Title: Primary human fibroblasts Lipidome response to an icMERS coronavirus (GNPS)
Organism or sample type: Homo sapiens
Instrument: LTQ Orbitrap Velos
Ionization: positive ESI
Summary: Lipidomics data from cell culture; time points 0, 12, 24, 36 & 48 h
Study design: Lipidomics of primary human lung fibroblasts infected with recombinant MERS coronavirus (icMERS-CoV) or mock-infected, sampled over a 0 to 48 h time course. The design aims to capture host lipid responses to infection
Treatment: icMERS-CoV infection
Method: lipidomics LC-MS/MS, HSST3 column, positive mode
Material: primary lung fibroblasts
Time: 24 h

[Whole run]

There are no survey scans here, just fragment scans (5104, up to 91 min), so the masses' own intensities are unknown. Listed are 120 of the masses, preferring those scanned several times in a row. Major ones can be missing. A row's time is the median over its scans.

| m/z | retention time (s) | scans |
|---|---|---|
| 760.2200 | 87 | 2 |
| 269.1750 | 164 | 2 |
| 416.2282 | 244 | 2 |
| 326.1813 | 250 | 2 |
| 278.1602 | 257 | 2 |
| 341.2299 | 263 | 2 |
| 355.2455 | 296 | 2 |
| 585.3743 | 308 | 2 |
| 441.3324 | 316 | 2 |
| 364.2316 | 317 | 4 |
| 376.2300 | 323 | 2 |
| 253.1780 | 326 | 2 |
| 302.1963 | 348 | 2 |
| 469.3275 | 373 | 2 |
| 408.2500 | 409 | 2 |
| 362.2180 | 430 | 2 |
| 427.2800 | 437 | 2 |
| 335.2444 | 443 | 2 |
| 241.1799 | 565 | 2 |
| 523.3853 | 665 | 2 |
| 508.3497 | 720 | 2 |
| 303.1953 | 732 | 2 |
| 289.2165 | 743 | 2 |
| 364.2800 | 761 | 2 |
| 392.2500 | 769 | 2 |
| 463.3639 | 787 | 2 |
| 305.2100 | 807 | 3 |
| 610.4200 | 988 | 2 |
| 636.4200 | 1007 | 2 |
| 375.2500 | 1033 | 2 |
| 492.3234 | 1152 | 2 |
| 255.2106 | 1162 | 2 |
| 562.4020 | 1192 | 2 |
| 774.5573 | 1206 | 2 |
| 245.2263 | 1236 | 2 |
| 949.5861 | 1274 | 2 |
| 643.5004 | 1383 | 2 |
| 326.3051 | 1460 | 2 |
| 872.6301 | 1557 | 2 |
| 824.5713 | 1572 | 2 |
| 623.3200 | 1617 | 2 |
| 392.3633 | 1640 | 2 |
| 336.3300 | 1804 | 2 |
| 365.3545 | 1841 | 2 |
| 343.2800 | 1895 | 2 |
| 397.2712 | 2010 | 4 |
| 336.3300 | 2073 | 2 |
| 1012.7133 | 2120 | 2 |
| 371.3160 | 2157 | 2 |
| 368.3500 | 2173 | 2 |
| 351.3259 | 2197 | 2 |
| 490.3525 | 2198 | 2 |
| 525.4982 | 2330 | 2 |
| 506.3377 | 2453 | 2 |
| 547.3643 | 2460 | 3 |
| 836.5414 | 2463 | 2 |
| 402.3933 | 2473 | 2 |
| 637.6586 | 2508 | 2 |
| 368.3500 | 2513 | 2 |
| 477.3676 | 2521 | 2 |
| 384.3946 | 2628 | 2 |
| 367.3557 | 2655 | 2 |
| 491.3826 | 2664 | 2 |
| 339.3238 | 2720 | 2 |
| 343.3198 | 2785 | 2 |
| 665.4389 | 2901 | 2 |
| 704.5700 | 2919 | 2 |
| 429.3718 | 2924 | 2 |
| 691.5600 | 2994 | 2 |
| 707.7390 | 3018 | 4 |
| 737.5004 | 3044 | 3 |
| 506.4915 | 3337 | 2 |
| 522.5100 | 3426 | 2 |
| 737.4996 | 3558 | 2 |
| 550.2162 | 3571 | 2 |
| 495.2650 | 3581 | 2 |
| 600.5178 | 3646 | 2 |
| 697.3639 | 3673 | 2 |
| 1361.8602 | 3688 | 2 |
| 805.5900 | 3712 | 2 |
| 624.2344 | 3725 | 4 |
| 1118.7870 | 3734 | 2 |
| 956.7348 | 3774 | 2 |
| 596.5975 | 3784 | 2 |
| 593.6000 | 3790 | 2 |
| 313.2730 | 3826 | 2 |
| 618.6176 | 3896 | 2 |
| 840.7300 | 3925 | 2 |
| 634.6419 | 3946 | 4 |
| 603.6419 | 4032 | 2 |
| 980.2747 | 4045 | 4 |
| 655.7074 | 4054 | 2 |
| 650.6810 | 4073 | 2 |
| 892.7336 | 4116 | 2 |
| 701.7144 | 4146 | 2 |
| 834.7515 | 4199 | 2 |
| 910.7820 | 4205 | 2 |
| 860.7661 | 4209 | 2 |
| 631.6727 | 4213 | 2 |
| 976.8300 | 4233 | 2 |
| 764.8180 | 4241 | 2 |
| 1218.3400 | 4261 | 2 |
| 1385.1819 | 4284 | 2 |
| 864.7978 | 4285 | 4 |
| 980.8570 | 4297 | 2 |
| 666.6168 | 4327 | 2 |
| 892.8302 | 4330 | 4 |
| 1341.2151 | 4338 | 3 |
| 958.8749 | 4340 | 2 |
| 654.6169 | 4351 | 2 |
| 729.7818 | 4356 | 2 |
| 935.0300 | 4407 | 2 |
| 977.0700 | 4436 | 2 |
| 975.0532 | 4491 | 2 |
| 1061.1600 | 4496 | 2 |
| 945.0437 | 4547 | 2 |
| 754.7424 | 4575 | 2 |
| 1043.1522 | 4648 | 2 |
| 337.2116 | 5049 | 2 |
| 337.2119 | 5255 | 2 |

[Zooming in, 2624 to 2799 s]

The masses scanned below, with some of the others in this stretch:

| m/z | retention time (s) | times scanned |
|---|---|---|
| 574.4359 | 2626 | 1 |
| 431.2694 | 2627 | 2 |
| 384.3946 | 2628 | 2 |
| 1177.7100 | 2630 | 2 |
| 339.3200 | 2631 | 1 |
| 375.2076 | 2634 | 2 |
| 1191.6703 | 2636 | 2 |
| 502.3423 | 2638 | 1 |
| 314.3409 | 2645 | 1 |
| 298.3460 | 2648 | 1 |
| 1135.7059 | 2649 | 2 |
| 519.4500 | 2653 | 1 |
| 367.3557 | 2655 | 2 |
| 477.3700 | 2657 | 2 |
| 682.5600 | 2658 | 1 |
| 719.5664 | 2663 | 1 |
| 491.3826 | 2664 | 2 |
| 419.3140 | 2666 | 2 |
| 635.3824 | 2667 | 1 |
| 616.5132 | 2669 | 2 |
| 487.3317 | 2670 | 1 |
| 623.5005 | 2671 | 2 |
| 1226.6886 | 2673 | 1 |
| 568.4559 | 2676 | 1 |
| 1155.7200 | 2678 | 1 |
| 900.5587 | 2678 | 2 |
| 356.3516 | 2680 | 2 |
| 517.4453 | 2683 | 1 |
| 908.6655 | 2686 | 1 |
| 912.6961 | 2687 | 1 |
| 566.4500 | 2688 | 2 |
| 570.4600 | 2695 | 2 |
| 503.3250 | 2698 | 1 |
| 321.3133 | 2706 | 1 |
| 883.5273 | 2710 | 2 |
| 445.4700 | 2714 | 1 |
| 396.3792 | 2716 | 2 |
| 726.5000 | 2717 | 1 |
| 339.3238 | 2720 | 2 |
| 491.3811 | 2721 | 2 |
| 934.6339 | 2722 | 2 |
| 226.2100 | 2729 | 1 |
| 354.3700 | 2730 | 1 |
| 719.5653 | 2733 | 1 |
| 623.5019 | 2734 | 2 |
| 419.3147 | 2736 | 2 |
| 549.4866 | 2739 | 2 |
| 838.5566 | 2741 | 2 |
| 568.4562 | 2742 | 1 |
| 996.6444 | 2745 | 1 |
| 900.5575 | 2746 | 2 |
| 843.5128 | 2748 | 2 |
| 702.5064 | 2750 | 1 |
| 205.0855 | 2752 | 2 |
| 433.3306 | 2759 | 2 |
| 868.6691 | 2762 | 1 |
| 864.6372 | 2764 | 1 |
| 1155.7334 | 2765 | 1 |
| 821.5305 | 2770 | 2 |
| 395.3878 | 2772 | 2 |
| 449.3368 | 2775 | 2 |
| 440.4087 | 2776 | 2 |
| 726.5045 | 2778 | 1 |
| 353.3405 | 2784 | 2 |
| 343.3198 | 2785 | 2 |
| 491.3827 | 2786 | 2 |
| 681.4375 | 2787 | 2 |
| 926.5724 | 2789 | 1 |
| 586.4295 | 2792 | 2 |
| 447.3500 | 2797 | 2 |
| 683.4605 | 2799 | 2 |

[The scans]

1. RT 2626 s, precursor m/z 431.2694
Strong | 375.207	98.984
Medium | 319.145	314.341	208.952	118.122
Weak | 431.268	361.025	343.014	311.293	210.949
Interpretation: Mass differences fit C4H8 to 375.207. Small ions: 118.122 C6H16NO+.

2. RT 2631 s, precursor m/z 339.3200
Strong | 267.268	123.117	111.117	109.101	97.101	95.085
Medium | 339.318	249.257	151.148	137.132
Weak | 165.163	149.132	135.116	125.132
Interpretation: Small ions: 137.132 C10H17+, 125.132 C9H17+, 123.117 C9H15+, 111.117 C8H15+, 109.101 C8H13+, 97.101 C7H13+, 95.085 C7H11+.

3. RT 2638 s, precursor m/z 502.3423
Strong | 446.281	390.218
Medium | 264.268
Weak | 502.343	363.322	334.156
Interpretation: Formula candidates: C32H44N3O2+, score 0.20. Mass differences fit C4H8 to 446.281.

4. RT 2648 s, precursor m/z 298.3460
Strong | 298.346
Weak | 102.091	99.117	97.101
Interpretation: The ion is C20H44N+. Estimated probability 0.97. Likely class: Organonitrogen compounds.
Fragment ions: 298.346 C20H44N+ precursor; 99.117 C7H15+; 97.101 C7H13+

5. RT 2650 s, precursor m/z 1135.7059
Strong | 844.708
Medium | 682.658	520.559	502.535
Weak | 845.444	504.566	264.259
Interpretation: Likely formula C57H104N2O21 ([M+H-H2O]+, ion C57H103N2O20+). This scan alone may not settle the call. Estimated probability 0.75.
Fragment ions: 502.535 C35H68N+
Ranked candidates for C57H104N2O21 [M+H-H2O]+: GM3 d18:1/16:0, CCCCCCCCCCCCCC=CC(O)C(COC1OC(CO)C(OC2OC(CO)C(O)C(OC3(C(=O)O)CC(O)C(NC(C)=O)C(C(O)C(O)CO)O3)C2O)C(O)C1O)NC(=O)CCCCCCCCCCCCCCC: 21%; other: 79%

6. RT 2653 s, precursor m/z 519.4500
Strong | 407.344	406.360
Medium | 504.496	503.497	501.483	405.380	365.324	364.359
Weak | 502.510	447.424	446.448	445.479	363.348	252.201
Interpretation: Formula candidates: C32H59N2O3+, score 0.13.

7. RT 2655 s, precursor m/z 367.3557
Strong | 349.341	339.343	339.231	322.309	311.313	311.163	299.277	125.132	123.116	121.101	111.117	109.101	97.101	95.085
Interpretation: Likely formula C24H46O2 ([M+H]+, ion C24H47O2+). Estimated probability 0.71.
Fragment ions: 125.132 C9H17+; 123.116 C9H15+; 121.101 C9H13+; 111.117 C8H15+; 109.101 C8H13+; 97.101 C7H13+; 95.085 C7H11+

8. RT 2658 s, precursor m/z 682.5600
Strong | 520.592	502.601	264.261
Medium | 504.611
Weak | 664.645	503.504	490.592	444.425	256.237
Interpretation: Likely inorganic or metal-containing ion. Estimated probability 0.80.

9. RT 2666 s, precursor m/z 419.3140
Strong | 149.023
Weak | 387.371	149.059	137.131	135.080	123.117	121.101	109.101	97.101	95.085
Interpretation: Likely formula C26H42O4 ([M+H]+, ion C26H43O4+). Estimated probability 0.94. Likely class: Benzene and substituted derivatives.
Fragment ions: 149.059 C9H9O2+; 149.023 C8H5O3+; 123.117 C9H15+; 109.101 C8H13+; 95.085 C7H11+

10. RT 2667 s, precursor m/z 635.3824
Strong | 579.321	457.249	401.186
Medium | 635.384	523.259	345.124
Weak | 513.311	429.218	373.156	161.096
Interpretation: Formula candidates: C39H56O5P+, score 0.10. Mass differences fit C4H8 to 579.321.

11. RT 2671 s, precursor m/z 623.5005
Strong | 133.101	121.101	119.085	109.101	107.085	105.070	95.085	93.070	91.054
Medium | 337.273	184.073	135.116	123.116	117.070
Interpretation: Likely formula C41H68O5 ([M+H-H2O]+, ion C41H67O4+). Estimated probability 0.91. Likely class: Glycerolipids.
Fragment ions: 337.273 C21H37O3+; 135.116 C10H15+; 133.101 C10H13+; 123.116 C9H15+; 121.101 C9H13+; 119.085 C9H11+; 117.070 C9H9+; 109.101 C8H13+; 107.085 C8H11+; 105.070 C8H9+; 95.085 C7H11+; 93.070 C7H9+; 91.054 C7H7+

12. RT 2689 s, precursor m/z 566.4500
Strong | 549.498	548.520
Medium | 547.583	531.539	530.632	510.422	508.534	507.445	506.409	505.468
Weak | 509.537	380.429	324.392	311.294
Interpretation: Tentative composition C30H65NO6P+. This scan alone may not settle the call.

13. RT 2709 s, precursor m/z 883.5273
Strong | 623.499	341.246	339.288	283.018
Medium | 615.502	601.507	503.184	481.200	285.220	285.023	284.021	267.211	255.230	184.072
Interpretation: Lipid PI 38:6 (C47H79O13P, [M+H]+); chains and positions are not fixed. Estimated probability 0.93.
Fragment ions: 615.502 C39H67O5+; 503.184 C19H36O13P+; 339.288 C21H39O3+; 285.220 C20H29O+; 267.211 C20H27+; 255.230 C16H31O2+

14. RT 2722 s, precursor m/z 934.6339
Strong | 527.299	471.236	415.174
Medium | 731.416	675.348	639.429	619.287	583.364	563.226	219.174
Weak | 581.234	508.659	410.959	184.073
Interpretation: Tentatively CC(C)(C)c1cc(CCC(=O)OCC(CO)(COC(=O)CCc2cc(C(C)(C)C)c(O)c(C(C)(C)C)c2)COC(=O)CCc2cc(C(C)(C)C)c(O)c(C(C)(C)C)c2)cc(C(C)(C)C)c1O or a related isomer (C56H84O10, [M+NH4]+). Estimated probability 0.51.
Fragment ions: 583.364 C35H51O7+; 581.234 C32H37O10+; 527.299 C31H43O7+; 471.236 C27H35O7+; 415.174 C23H27O7+; 219.174 C15H23O+
Ranked candidates for C56H84O10 [M+NH4]+: CC(C)(C)c1cc(CCC(=O)OCC(CO)(COC(=O)CCc2cc(C(C)(C)C)c(O)c(C(C)(C)C)c2)COC(=O)CCc2cc(C(C)(C)C)c(O)c(C(C)(C)C)c2)cc(C(C)(C)C)c1O: 40%; other: 60%

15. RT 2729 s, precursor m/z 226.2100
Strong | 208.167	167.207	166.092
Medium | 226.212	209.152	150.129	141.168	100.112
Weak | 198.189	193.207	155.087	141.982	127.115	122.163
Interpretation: No confident match or formula.

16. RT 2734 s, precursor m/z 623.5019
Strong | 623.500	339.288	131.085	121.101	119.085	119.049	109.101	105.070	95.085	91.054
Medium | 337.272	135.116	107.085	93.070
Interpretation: Likely formula C41H68O5 ([M+H-H2O]+, ion C41H67O4+). Estimated probability 0.94. Likely class: Glycerolipids.
Fragment ions: 623.500 C41H67O4+ precursor; 339.288 C21H39O3+; 337.272 C21H37O3+; 135.116 C10H15+; 131.085 C10H11+; 121.101 C9H13+; 119.085 C9H11+; 119.049 C8H7O+; 109.101 C8H13+; 107.085 C8H11+; 105.070 C8H9+; 95.085 C7H11+; 93.070 C7H9+; 91.054 C7H7+

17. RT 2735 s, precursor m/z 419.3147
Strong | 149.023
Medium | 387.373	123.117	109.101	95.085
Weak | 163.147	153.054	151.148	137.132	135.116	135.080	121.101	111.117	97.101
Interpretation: Likely formula C26H42O4 ([M+H]+, ion C26H43O4+). Estimated probability 0.93. Likely class: Benzene and substituted derivatives.
Fragment ions: 163.147 C12H19+; 153.054 C8H9O3+; 151.148 C11H19+; 149.023 C8H5O3+; 137.132 C10H17+; 135.116 C10H15+; 135.080 C9H11O+; 123.117 C9H15+; 121.101 C9H13+; 111.117 C8H15+; 109.101 C8H13+; 97.101 C7H13+; 95.085 C7H11+
Ranked candidates for C26H42O4 [M+H]+: Diisononyl phthalate, CC(C)CCCCCCOC(=O)c1ccccc1C(=O)OCCCCCCC(C)C: 24%; 2-(16-methylheptadecoxycarbonyl)benzoic acid, CC(C)CCCCCCCCCCCCCCCOC(=O)c1ccccc1C(=O)O: 7%; 2-octadecoxycarbonylbenzoic acid, CCCCCCCCCCCCCCCCCCOC(=O)c1ccccc1C(=O)O: 6%; Octyl decyl phthalate, CCCCCCCCCCOC(=O)c1ccccc1C(=O)OCCCCCCCC: 4%; bis(2,3-dimethylheptan-2-yl) benzene-1,2-dicarboxylate, CCCCC(C)C(C)(C)OC(=O)c1ccccc1C(=O)OC(C)(C)C(C)CCCC: 3%; other: 56%

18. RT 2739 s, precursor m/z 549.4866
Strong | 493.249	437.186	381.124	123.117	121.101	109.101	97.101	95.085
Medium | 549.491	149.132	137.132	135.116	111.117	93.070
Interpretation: Tentative composition C35H65O4+.
Fragment ions: 549.491 C35H65O4+ precursor; 149.132 C11H17+; 137.132 C10H17+; 135.116 C10H15+; 123.117 C9H15+; 121.101 C9H13+; 111.117 C8H15+; 109.101 C8H13+; 97.101 C7H13+; 95.085 C7H11+; 93.070 C7H9+

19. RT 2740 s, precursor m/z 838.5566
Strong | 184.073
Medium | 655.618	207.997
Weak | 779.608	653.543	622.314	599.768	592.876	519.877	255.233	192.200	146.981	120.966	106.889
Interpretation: Tentative composition C46H81NO10P+. Another ion of the same compound would help confirm this. Estimated probability 0.54.
Fragment ions: 255.233 C16H31O2+; 184.073 C5H15NO4P+

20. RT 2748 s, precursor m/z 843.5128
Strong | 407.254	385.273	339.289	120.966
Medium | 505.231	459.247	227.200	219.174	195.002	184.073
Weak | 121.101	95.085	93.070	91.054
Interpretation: Likely formula C46H77O10P ([M+Na]+, ion C46H77NaO10P+). Estimated probability 0.84. Likely class: Glycerophospholipids.
Fragment ions: 227.200 C14H27O2+; 219.174 C15H23O+; 195.002 C3H9NaO6P+; 121.101 C9H13+; 95.085 C7H11+; 93.070 C7H9+; 91.054 C7H7+

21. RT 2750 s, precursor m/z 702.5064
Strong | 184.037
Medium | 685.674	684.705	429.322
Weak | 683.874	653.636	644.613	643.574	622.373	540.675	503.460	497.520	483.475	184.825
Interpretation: Formula candidates: C38H73NO8P+, score 0.43.

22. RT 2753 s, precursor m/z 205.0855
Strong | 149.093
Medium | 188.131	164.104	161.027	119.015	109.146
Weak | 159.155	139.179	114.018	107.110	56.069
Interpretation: The ion is C12H13O3+. This scan alone may not settle the call. Some main peaks are unassigned, so the spectrum may be mixed.

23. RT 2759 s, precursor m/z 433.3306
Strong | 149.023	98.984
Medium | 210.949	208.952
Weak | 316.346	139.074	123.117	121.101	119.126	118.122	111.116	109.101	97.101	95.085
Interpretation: Tentative composition C27H45O4+.

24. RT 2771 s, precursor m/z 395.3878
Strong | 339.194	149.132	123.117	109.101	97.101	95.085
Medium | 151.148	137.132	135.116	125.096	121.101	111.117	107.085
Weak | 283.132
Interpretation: Likely formula C26H50O2 ([M+H]+, ion C26H51O2+). Estimated probability 0.76.
Fragment ions: 151.148 C11H19+; 149.132 C11H17+; 137.132 C10H17+; 135.116 C10H15+; 125.096 C8H13O+; 123.117 C9H15+; 121.101 C9H13+; 111.117 C8H15+; 109.101 C8H13+; 107.085 C8H11+; 97.101 C7H13+; 95.085 C7H11+

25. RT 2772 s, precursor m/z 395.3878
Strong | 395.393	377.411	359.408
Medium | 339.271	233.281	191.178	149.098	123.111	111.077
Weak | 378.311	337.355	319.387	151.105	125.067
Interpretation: The ion is C26H51O2+. This scan alone may not settle the call. Some main peaks are unassigned, so the spectrum may be mixed.

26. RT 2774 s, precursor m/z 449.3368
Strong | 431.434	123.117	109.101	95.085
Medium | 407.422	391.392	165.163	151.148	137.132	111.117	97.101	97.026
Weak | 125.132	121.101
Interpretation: Small ions: 165.163 C12H21+, 151.148 C11H19+, 137.132 C10H17+, 125.132 C9H17+, 123.117 C9H15+, 121.101 C9H13+, 111.117 C8H15+, 109.101 C8H13+, 97.101 C7H13+, 95.085 C7H11+.

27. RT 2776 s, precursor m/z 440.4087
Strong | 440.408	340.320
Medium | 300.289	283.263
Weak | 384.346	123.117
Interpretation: Likely formula C27H53NO3 ([M+H]+, ion C27H54NO3+). Estimated probability 0.94.
Fragment ions: 440.408 C27H54NO3+ precursor; 384.346 C23H46NO3+ (C4H8 lost); 340.320 C21H42NO2+; 300.289 C18H38NO2+; 283.263 C18H35O2+
Ranked candidates for C27H53NO3 [M+H]+: CCCCCCCCCCCCCCCC(=O)OCCN1C(C)(C)CC(O)CC1(C)C (in silico): 20%; other: 80%

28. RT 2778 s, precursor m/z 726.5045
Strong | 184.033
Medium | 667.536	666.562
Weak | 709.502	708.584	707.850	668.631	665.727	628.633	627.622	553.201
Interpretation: Formula candidates: C38H74NNaO8P+, score 0.21.

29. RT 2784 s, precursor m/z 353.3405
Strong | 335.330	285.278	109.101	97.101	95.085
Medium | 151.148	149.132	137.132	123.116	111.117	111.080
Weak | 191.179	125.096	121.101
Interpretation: Likely formula C23H44O2 ([M+H]+, ion C23H45O2+). Estimated probability 0.83.
Fragment ions: 335.330 C23H43O+ (H2O lost); 285.278 C18H37O2+ (C5H8 lost); 191.179 C14H23+; 151.148 C11H19+; 149.132 C11H17+; 137.132 C10H17+; 125.096 C8H13O+; 123.116 C9H15+; 121.101 C9H13+; 111.117 C8H15+; 111.080 C7H11O+; 109.101 C8H13+; 97.101 C7H13+; 95.085 C7H11+

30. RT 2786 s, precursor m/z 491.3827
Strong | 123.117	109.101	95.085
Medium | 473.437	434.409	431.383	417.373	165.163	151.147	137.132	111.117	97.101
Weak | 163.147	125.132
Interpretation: Formula candidates: C29H51N2O4+, score 0.53. Assuming C29H51N2O4+: assigned ions: 417.373 C28H49O2+, 165.163 C12H21+, 163.147 C12H19+, 151.147 C11H19+, 137.132 C10H17+, 125.132 C9H17+, 123.117 C9H15+, 111.117 C8H15+, 109.101 C8H13+, 97.101 C7H13+, 95.085 C7H11+.

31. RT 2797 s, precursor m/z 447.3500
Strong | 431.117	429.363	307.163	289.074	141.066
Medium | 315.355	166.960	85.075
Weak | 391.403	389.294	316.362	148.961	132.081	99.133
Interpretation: Tentative composition C28H47O4+. This scan alone may not settle the call. Some main peaks are unassigned, so the spectrum may be mixed.

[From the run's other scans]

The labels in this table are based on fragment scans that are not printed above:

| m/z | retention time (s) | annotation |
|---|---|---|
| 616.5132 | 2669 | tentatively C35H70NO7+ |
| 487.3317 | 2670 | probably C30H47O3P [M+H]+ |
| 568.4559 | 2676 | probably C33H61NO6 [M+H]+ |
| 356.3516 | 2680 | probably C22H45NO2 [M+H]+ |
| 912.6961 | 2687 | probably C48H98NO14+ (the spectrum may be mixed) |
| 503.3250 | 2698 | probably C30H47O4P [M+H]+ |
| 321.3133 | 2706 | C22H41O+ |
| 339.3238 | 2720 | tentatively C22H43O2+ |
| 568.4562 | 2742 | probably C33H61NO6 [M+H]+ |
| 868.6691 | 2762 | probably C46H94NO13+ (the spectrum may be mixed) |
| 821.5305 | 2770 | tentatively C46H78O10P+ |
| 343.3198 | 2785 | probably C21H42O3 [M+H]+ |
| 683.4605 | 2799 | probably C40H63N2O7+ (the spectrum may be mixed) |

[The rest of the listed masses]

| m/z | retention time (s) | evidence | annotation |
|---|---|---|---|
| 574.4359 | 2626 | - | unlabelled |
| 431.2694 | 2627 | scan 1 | unlabelled |
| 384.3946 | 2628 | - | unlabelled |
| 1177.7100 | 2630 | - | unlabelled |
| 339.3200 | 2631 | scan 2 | unlabelled |
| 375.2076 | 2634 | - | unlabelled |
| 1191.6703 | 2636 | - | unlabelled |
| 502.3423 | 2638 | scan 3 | unlabelled |
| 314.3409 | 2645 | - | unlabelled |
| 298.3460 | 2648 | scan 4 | C20H44N+ |
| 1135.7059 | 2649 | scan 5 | probably C57H104N2O21 [M+H-H2O]+ |
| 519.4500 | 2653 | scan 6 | unlabelled |
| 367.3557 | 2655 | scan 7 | probably C24H46O2 [M+H]+ |
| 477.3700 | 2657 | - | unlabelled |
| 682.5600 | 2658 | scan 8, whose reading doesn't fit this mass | unlabelled |
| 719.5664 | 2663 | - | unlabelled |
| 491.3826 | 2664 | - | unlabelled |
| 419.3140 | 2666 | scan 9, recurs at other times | probably C26H42O4 [M+H]+ (perhaps background, or a peak's tail) |
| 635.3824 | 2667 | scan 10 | unlabelled |
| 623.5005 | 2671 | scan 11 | probably C41H68O5 [M+H-H2O]+ |
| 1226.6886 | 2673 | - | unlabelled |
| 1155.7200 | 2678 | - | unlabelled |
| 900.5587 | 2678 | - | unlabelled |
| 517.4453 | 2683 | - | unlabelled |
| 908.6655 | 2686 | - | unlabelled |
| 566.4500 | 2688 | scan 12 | tentatively C30H65NO6P+ |
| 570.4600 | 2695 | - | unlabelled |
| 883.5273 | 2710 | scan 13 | PI 38:6, C47H79O13P [M+H]+ |
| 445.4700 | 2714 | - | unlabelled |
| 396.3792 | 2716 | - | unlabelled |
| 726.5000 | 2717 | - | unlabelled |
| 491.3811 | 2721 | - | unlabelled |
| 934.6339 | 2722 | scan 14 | tentatively CC(C)(C)c1cc(CCC(=O)OCC(CO)(COC(=O)CCc2cc(C(C)(C)C)c(O)c(C(C)(C)C)c2)COC(=O)CCc2cc(C(C)(C)C)c(O)c(C(C)(C)C)c2)cc(C(C)(C)C)c1O or an isomer, C56H84O10 [M+NH4]+, usually a lab contaminant |
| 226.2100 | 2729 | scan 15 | unlabelled |
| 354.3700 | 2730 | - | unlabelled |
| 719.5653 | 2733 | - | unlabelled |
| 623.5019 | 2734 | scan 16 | probably C41H68O5 [M+H-H2O]+ |
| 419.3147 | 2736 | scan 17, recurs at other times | probably C26H42O4 [M+H]+ (perhaps background, or a peak's tail) |
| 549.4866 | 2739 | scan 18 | tentatively C35H65O4+ |
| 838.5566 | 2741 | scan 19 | tentatively C46H81NO10P+ |
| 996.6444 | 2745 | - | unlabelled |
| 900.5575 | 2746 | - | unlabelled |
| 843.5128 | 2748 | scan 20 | probably C46H77O10P [M+Na]+ |
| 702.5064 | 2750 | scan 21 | unlabelled |
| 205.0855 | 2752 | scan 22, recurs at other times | probably C12H13O3+ (the spectrum may be mixed) (perhaps background, or a peak's tail) |
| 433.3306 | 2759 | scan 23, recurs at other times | tentatively C27H45O4+ (perhaps background, or a peak's tail) |
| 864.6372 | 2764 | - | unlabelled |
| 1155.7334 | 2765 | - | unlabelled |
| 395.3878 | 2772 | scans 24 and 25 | probably C26H50O2 [M+H]+ |
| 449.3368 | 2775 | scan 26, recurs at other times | unlabelled (perhaps background, or a peak's tail) |
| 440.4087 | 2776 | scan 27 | probably C27H53NO3 [M+H]+ |
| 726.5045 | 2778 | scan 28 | unlabelled |
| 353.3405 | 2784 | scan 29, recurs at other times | probably C23H44O2 [M+H]+ (perhaps background, or a peak's tail) |
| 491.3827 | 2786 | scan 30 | unlabelled |
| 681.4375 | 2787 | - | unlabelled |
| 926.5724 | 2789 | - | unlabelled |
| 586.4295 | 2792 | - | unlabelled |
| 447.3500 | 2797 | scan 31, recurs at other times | tentatively C28H47O4+ (the spectrum may be mixed) (perhaps background, or a peak's tail) |